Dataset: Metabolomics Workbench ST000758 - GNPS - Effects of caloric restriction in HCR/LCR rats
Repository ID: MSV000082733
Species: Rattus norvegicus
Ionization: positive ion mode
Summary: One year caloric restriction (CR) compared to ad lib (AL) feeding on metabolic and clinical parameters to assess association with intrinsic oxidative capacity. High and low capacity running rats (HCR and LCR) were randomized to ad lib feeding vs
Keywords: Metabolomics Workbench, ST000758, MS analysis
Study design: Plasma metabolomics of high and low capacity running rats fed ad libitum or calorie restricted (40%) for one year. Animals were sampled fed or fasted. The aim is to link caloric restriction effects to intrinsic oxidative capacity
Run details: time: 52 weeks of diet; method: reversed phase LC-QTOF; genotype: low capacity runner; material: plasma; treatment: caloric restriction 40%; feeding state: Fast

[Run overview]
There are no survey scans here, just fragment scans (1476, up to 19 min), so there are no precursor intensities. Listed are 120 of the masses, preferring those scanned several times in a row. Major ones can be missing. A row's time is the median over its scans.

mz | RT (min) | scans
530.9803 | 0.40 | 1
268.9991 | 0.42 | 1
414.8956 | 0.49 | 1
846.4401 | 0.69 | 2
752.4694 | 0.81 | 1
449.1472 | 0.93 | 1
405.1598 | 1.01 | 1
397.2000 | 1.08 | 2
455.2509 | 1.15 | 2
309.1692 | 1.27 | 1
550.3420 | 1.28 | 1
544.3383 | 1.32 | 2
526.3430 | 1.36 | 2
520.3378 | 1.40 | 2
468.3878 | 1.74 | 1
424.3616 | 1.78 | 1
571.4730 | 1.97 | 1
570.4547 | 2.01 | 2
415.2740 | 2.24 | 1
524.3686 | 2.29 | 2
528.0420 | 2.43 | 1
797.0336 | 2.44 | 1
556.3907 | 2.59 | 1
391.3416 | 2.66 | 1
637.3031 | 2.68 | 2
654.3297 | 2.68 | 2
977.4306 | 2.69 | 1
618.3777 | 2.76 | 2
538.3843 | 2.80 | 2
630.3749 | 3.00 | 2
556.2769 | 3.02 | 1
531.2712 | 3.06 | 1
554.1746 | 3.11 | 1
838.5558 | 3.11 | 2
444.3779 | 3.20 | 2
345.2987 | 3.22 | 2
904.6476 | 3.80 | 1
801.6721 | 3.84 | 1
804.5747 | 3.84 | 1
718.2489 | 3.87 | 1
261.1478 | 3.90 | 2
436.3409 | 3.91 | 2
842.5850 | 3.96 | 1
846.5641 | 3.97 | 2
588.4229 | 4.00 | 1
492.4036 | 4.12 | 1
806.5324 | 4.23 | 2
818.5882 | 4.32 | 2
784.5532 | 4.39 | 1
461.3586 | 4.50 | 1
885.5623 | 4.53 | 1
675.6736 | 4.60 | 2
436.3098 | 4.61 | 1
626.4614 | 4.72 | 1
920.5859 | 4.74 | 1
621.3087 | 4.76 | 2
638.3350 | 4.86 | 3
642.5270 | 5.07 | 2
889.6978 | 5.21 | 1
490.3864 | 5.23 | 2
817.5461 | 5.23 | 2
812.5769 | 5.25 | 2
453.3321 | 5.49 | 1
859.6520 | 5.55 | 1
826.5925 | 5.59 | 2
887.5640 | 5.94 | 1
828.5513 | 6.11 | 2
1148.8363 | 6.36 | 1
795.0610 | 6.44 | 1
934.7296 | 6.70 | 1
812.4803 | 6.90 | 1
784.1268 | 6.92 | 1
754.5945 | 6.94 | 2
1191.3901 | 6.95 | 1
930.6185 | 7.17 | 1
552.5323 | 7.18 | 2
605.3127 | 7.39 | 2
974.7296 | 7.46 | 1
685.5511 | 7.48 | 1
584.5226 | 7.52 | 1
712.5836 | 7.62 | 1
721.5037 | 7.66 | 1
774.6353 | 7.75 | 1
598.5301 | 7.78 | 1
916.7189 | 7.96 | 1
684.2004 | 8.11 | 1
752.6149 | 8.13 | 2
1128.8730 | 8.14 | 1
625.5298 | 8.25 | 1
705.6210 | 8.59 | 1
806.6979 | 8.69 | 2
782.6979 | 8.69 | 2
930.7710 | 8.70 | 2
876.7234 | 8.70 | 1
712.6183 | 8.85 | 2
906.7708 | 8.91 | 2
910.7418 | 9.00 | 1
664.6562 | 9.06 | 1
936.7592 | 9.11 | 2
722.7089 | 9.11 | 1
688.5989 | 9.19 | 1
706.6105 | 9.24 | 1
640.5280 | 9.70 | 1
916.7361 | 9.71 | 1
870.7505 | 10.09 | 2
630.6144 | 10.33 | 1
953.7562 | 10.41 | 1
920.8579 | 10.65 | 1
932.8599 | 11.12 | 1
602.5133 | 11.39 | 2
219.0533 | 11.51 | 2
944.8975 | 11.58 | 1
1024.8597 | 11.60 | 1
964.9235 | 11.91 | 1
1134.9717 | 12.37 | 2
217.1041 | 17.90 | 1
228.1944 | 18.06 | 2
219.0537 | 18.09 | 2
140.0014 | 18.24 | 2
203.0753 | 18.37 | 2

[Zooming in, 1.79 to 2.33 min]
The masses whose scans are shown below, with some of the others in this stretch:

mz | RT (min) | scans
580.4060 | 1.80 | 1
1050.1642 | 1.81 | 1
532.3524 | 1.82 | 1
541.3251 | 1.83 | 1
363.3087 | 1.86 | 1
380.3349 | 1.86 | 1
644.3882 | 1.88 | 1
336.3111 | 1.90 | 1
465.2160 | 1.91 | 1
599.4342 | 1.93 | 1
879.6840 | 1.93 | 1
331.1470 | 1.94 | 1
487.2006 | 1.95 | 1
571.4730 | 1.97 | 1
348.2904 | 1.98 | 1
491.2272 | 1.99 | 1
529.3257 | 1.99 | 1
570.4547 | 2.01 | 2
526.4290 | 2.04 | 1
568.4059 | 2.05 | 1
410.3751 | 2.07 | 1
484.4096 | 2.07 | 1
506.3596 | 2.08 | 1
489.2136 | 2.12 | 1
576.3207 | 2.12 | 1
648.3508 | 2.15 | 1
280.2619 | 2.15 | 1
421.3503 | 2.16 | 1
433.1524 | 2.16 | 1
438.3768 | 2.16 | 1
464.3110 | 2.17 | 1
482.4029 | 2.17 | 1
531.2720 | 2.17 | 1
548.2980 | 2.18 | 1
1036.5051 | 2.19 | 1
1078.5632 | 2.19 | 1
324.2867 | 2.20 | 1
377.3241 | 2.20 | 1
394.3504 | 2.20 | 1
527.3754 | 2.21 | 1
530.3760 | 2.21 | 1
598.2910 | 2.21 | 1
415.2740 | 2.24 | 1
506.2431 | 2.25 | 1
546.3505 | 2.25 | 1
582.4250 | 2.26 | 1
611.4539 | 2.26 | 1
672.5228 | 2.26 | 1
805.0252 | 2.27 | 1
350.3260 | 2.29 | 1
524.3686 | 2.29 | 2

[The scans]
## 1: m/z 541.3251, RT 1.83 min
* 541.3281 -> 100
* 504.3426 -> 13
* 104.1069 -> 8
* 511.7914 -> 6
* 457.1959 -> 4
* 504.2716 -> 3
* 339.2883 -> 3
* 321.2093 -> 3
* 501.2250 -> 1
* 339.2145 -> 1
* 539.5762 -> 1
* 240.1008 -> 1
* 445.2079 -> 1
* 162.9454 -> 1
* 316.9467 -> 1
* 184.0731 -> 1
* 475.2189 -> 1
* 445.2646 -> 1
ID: Fragments with one fitting formula: 104.1069 C5H14NO+.

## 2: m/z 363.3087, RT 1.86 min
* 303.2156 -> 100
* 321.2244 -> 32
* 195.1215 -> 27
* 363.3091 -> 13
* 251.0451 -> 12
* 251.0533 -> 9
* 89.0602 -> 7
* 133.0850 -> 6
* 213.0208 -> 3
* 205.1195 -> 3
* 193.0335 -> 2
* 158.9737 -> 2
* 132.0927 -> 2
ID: Ion C20H43O5+, likely [M+H]+ of C20H42O5; structure open. Much of the strong signal is not assigned to this ion.

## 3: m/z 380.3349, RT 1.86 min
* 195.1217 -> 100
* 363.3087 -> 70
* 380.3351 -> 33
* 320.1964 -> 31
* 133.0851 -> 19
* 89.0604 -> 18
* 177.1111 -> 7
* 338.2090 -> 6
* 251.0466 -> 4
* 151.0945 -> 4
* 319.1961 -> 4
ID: Comes out with scan 2, and the two masses fit one molecule, C20H42O5, as [M+H]+ there and [M+NH4]+ here. [M+NH4]+ of C20H42O5; probably 3,6,9,12-Tetraoxatetracosan-1-ol, CCCCCCCCCCCCOCCOCCOCCOCCO or a near isomer. Class: Organooxygen compounds.
Peak assignments: 380.3351 C20H46NO5+ precursor | 363.3087 C20H43O5+ (NH3 lost) | 195.1217 C8H19O5+ (C12H27N lost)

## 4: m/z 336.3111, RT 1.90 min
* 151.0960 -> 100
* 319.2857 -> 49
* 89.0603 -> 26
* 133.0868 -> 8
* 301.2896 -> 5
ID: [M+NH4]+ of C18H38O4; a weak lead is Triethylene Glycol Monododecyl Ether, CCCCCCCCCCCCOCCOCCOCCO or something close to it. Class: Organooxygen compounds. A better scan would help confirm this.
Peak assignments: 319.2857 C18H39O4+ (NH3 lost) | 151.0960 C6H15O4+ (C12H27N lost)

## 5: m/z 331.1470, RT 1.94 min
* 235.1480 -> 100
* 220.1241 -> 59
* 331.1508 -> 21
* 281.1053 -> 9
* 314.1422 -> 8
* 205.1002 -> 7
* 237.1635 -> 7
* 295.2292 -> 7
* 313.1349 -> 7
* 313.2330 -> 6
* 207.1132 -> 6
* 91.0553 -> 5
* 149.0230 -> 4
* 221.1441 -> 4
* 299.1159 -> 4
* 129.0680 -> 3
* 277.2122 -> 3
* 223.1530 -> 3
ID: Tentative formulas, best first: C18H23N2O2S+, score 0.11.

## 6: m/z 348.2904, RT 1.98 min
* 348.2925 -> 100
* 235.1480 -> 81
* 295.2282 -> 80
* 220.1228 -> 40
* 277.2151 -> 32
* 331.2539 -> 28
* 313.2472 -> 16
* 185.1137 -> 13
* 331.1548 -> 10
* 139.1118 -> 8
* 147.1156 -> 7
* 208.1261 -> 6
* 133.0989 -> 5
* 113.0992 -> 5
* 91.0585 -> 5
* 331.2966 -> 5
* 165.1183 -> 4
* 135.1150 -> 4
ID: Best ion formula, uncertain: C22H38NO2+. A better scan would help confirm this.

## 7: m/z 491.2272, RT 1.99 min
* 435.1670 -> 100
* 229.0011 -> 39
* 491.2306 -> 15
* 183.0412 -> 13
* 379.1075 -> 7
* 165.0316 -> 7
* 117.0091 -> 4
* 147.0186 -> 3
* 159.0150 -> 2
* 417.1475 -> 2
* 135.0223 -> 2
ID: Best ion formula, uncertain: C23H41O7P2+. Class: Benzene and substituted derivatives.
Peak assignments: 491.2306 C23H41O7P2+ precursor | 435.1670 C19H33O7P2+ (C4H8 lost) | 379.1075 C15H25O7P2+ (C8H16 lost) | 229.0011 C5H11O6P2+ | 165.0316 C5H10O4P+

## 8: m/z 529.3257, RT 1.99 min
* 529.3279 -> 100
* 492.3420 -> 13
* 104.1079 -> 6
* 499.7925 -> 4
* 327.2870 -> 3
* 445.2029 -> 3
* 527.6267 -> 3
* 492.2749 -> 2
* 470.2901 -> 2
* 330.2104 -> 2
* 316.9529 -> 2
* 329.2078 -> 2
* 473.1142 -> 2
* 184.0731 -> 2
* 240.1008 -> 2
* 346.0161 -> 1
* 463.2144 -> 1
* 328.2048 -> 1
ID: Best ion formula, uncertain: C26H51NaO7P+. Another ion of the same compound would help confirm this.

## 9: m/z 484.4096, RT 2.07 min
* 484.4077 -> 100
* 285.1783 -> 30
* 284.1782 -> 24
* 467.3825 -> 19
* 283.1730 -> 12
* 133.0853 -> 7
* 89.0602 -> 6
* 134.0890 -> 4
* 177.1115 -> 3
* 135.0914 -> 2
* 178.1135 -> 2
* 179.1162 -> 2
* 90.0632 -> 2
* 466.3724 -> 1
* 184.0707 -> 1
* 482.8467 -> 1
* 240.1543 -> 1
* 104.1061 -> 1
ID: Mass differences fit NH3 to 467.3825. Fragments with one fitting formula: 89.0602 C4H9O2+.

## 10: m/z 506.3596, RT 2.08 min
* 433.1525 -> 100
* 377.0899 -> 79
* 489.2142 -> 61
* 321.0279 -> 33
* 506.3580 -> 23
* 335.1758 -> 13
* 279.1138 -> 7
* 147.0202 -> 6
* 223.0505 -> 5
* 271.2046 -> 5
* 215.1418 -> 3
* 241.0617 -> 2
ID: Best ion formula, uncertain: C26H53NO6P+. Much of the strong signal is not assigned to this ion.

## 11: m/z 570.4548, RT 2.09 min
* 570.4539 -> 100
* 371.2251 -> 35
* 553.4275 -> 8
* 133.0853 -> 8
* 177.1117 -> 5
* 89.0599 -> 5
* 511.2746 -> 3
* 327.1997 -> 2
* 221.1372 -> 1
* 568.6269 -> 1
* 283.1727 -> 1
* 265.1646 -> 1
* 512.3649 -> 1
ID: Ion C29H64NO9+, likely [M+NH4]+ of C29H60O9; structure open. Class: Organooxygen compounds.
Peak assignments: 570.4539 C29H64NO9+ precursor | 553.4275 C29H61O9+ (NH3 lost) | 371.2251 C16H35O9+ (C13H29N lost) | 327.1997 C14H31O8+ | 177.1117 C8H17O4+ | 133.0853 C6H13O3+ | 89.0599 C4H9O2+
Structure candidates for C29H60O9 [M+NH4]+, most likely first: CCCCCCCCCCCC(C)OCCOCCOCCOCCOCCOCCOCCOCCO (23%) | CCCCCCCCCCCCCOCCOCCOCCOCCOCCOCCOCCOCCO (6%) | CCCCCCC(CCCCCC)OCCOCCOCCOCCOCCOCCOCCOCCO (in silico) (3%) | other (68%)

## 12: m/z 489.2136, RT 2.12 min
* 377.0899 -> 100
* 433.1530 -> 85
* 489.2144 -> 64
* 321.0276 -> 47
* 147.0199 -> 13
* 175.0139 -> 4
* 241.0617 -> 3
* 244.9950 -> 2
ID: Best ion formula, uncertain: C23H39O7P2+. Another ion of the same compound would help confirm this.
Peak assignments: 489.2144 C23H39O7P2+ precursor | 433.1530 C19H31O7P2+ (C4H8 lost) | 377.0899 C15H23O7P2+ (C8H16 lost) | 321.0276 C11H15O7P2+ (C12H24 lost) | 147.0199 C5H8O3P+

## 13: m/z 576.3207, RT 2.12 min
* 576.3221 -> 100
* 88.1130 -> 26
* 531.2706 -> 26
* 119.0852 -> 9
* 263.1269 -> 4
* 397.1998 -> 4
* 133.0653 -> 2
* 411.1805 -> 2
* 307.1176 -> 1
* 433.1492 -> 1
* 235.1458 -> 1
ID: Fragments with one fitting formula: 119.0852 C9H11+, 88.1130 C5H14N+.

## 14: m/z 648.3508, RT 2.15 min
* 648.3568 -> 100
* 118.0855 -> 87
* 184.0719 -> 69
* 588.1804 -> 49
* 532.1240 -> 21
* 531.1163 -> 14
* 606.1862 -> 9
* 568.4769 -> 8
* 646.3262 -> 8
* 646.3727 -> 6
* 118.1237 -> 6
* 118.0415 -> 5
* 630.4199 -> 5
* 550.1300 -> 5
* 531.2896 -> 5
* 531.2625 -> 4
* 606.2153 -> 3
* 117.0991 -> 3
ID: Fragments with one fitting formula: 118.1237 C6H16NO+, 118.0855 C5H12NO2+.

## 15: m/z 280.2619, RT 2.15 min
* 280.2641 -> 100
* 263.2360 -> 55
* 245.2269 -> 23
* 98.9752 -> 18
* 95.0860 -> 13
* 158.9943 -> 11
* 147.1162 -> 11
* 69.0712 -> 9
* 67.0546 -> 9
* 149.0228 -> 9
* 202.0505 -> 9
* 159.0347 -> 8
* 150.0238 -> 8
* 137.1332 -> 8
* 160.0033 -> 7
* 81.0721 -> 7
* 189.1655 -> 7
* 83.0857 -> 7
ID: The ion is C18H34NO+.
Peak assignments: 280.2641 C18H34NO+ precursor | 263.2360 C18H31O+ (NH3 lost) | 245.2269 C18H29+ (H2O + NH3 lost) | 147.1162 C11H15+ | 137.1332 C10H17+ (C8H17NO lost) | 95.0860 C7H11+ (C11H23NO lost) | 83.0857 C6H11+ (C12H23NO lost) | 67.0546 C5H7+

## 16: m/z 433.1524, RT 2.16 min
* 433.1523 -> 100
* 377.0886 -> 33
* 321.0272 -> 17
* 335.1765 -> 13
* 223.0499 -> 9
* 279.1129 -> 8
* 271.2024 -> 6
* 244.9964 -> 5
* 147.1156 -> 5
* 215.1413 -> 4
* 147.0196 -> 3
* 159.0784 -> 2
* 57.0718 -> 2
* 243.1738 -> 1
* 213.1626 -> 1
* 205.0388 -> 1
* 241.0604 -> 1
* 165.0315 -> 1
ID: Tentative formulas, best first: C24H27NaO4P+, score 0.10. Mass differences fit H3PO4 to 335.1765.

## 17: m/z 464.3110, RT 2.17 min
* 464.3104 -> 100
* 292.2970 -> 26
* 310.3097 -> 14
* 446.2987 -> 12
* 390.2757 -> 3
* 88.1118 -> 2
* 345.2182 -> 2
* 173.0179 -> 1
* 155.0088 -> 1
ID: The ion is C23H47NO6P+. A better scan would help confirm this.

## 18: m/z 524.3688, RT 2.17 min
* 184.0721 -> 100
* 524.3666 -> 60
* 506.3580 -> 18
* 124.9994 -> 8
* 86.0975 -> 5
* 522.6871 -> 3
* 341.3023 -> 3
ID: Lipid LPC 18:0 (C26H54NO7P, [M+H]+), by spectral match. Class: lysophosphatidylcholine.
Peak assignments: 524.3666 C26H55NO7P+ precursor | 506.3580 C26H53NO6P+ (H2O lost) | 341.3023 C21H41O3+ (C5H14NO4P lost) | 184.0721 C5H15NO4P+ | 124.9994 C2H6O4P+ | 86.0975 C5H12N+

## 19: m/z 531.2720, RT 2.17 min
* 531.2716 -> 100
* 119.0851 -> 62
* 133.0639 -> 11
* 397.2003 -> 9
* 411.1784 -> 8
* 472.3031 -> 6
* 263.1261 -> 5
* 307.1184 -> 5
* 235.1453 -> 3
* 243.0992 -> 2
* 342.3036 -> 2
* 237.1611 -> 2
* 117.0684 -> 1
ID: Best ion formula, uncertain: C33H39O6+. Another ion of the same compound would help confirm this.
Peak assignments: 531.2716 C33H39O6+ precursor | 411.1784 C24H27O6+ (C9H12 lost) | 397.2003 C24H29O5+ (C9H10O lost) | 307.1184 C16H19O6+ | 263.1261 C15H19O4+ | 133.0639 C9H9O+ | 119.0851 C9H11+

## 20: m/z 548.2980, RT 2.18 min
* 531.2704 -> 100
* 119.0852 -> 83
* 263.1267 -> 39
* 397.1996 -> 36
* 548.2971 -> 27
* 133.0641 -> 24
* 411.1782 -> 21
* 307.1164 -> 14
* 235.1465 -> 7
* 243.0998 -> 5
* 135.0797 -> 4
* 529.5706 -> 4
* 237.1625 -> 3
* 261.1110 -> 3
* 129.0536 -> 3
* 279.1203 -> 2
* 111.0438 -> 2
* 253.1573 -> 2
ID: Ion C33H42NO6+, likely [M+NH4]+ of C33H38O6; structure open.
Peak assignments: 548.2971 C33H42NO6+ precursor | 531.2704 C33H39O6+ (NH3 lost) | 411.1782 C24H27O6+ (C9H15N lost) | 397.1996 C24H29O5+ (C9H13NO lost) | 307.1164 C16H19O6+ | 263.1267 C15H19O4+ | 243.0998 C15H15O3+ | 235.1465 C18H19+ | 135.0797 C9H11O+ | 133.0641 C9H9O+ | 119.0852 C9H11+

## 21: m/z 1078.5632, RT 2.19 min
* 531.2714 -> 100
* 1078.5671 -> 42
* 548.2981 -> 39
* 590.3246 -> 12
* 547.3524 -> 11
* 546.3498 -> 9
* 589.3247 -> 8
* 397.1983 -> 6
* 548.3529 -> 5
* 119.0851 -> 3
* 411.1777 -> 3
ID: Elutes with scan 20, and together they fit one molecule, C33H38O6, as [M+NH4]+ there and [2M+NH4]+ here. That would make the ion C66H80NO12+.

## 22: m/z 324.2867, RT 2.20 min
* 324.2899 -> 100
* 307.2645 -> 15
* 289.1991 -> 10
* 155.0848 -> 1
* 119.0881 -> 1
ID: Best ion formula, uncertain: C20H38NO2+.
Peak assignments: 324.2899 C20H38NO2+ precursor | 307.2645 C20H35O2+ (NH3 lost)

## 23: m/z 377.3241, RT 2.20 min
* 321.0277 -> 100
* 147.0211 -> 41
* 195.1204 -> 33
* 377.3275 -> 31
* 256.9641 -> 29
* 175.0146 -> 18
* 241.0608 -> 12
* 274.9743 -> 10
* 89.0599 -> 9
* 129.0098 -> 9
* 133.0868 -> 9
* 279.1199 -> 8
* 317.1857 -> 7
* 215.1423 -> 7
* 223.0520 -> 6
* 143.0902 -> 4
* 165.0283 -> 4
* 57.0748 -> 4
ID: Best ion formula, uncertain: C21H45O5+.

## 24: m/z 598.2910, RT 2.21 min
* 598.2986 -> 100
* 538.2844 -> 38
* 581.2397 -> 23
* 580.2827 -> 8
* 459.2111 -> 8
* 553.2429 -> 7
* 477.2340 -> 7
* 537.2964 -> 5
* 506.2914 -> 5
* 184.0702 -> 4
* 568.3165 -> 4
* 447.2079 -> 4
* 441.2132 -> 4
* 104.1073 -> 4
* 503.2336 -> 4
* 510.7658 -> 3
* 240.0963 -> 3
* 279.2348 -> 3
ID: Mass differences fit H2O to 580.2827. Fragments with one fitting formula: 104.1073 C5H14NO+.

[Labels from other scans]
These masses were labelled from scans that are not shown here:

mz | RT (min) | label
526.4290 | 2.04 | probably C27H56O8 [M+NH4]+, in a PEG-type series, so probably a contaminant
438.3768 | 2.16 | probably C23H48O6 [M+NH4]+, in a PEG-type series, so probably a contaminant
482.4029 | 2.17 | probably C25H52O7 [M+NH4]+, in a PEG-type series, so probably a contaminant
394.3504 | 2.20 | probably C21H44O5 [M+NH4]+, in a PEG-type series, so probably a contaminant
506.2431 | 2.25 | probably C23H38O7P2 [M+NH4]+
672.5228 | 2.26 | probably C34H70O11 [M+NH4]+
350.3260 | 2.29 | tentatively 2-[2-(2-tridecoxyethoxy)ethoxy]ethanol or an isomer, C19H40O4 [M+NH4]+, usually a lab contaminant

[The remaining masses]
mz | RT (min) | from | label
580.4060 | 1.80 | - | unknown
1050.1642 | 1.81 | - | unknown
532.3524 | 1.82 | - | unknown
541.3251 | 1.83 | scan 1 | unknown
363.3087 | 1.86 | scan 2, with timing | probably [M+H]+ of the molecule that gives 380.3349 (likely 3,6,9,12-Tetraoxatetracosan-1-ol or an isomer), usually a lab contaminant
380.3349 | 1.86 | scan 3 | likely 3,6,9,12-Tetraoxatetracosan-1-ol or an isomer, C20H42O5 [M+NH4]+, usually a lab contaminant
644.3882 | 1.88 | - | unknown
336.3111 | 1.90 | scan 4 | tentatively Triethylene Glycol Monododecyl Ether or an isomer, C18H38O4 [M+NH4]+, usually a lab contaminant
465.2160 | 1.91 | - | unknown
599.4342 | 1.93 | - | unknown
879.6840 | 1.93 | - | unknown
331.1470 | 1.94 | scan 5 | unknown
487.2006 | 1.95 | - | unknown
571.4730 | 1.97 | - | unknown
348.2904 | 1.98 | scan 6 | tentatively C22H38NO2+
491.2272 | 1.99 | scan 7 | tentatively C23H41O7P2+
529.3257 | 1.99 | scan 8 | tentatively C26H51NaO7P+
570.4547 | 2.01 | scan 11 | probably C29H60O9 [M+NH4]+, in a PEG-type series, so probably a contaminant
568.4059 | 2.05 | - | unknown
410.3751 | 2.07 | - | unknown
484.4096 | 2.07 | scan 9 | unknown
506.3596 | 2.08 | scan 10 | tentatively C26H53NO6P+ (the spectrum may be mixed)
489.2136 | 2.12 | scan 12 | tentatively C23H39O7P2+
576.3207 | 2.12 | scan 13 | unknown
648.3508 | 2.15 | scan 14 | unknown
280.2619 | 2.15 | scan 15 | C18H34NO+
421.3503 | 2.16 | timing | probably [M+H]+ of the molecule that gives 438.3768 (C23H48O6), in a PEG-type series, so probably a contaminant
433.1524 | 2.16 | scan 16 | unknown
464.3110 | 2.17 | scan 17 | probably C23H47NO6P+
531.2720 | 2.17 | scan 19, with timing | probably [M+H]+ of the molecule that gives 548.2980 (C33H38O6)
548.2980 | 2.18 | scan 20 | probably C33H38O6 [M+NH4]+
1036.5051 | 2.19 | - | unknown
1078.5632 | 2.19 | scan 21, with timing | probably [2M+NH4]+ of the molecule that gives 548.2980 (C33H38O6)
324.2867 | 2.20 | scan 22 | tentatively C20H38NO2+
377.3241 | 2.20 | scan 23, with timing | probably [M+H]+ of the molecule that gives 394.3504 (C21H44O5), in a PEG-type series, so probably a contaminant
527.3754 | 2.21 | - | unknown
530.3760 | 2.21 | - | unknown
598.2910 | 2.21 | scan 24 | unknown
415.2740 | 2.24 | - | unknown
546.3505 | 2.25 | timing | probably [M+Na]+ of the molecule that gives 524.3686 (putatively LPC 18:0)
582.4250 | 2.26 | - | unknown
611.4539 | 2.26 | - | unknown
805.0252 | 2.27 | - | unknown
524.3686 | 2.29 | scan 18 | putatively LPC 18:0, C26H54NO7P [M+H]+

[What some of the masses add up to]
- At 1.86 min, 2 masses probably come from one molecule, likely 3,6,9,12-Tetraoxatetracosan-1-ol or an isomer (C20H42O5), usually a lab contaminant: 380.3349 [M+NH4]+ and 363.3087 [M+H]+.
- At 2.16 min, 2 masses probably come from one molecule, C23H48O6, in a PEG-type series, so probably a contaminant: 438.3768 [M+NH4]+ and 421.3503 [M+H]+.
- At 2.18 min, 3 masses probably come from one molecule, C33H38O6: 548.2980 [M+NH4]+, 531.2720 [M+H]+ and 1078.5632 [2M+NH4]+.
- At 2.20 min, 2 masses probably come from one molecule, C21H44O5, in a PEG-type series, so probably a contaminant: 394.3504 [M+NH4]+ and 377.3241 [M+H]+.
- At 2.29 min, 2 masses probably come from one molecule, putatively LPC 18:0 (C26H54NO7P): 524.3686 [M+H]+ and 546.3505 [M+Na]+.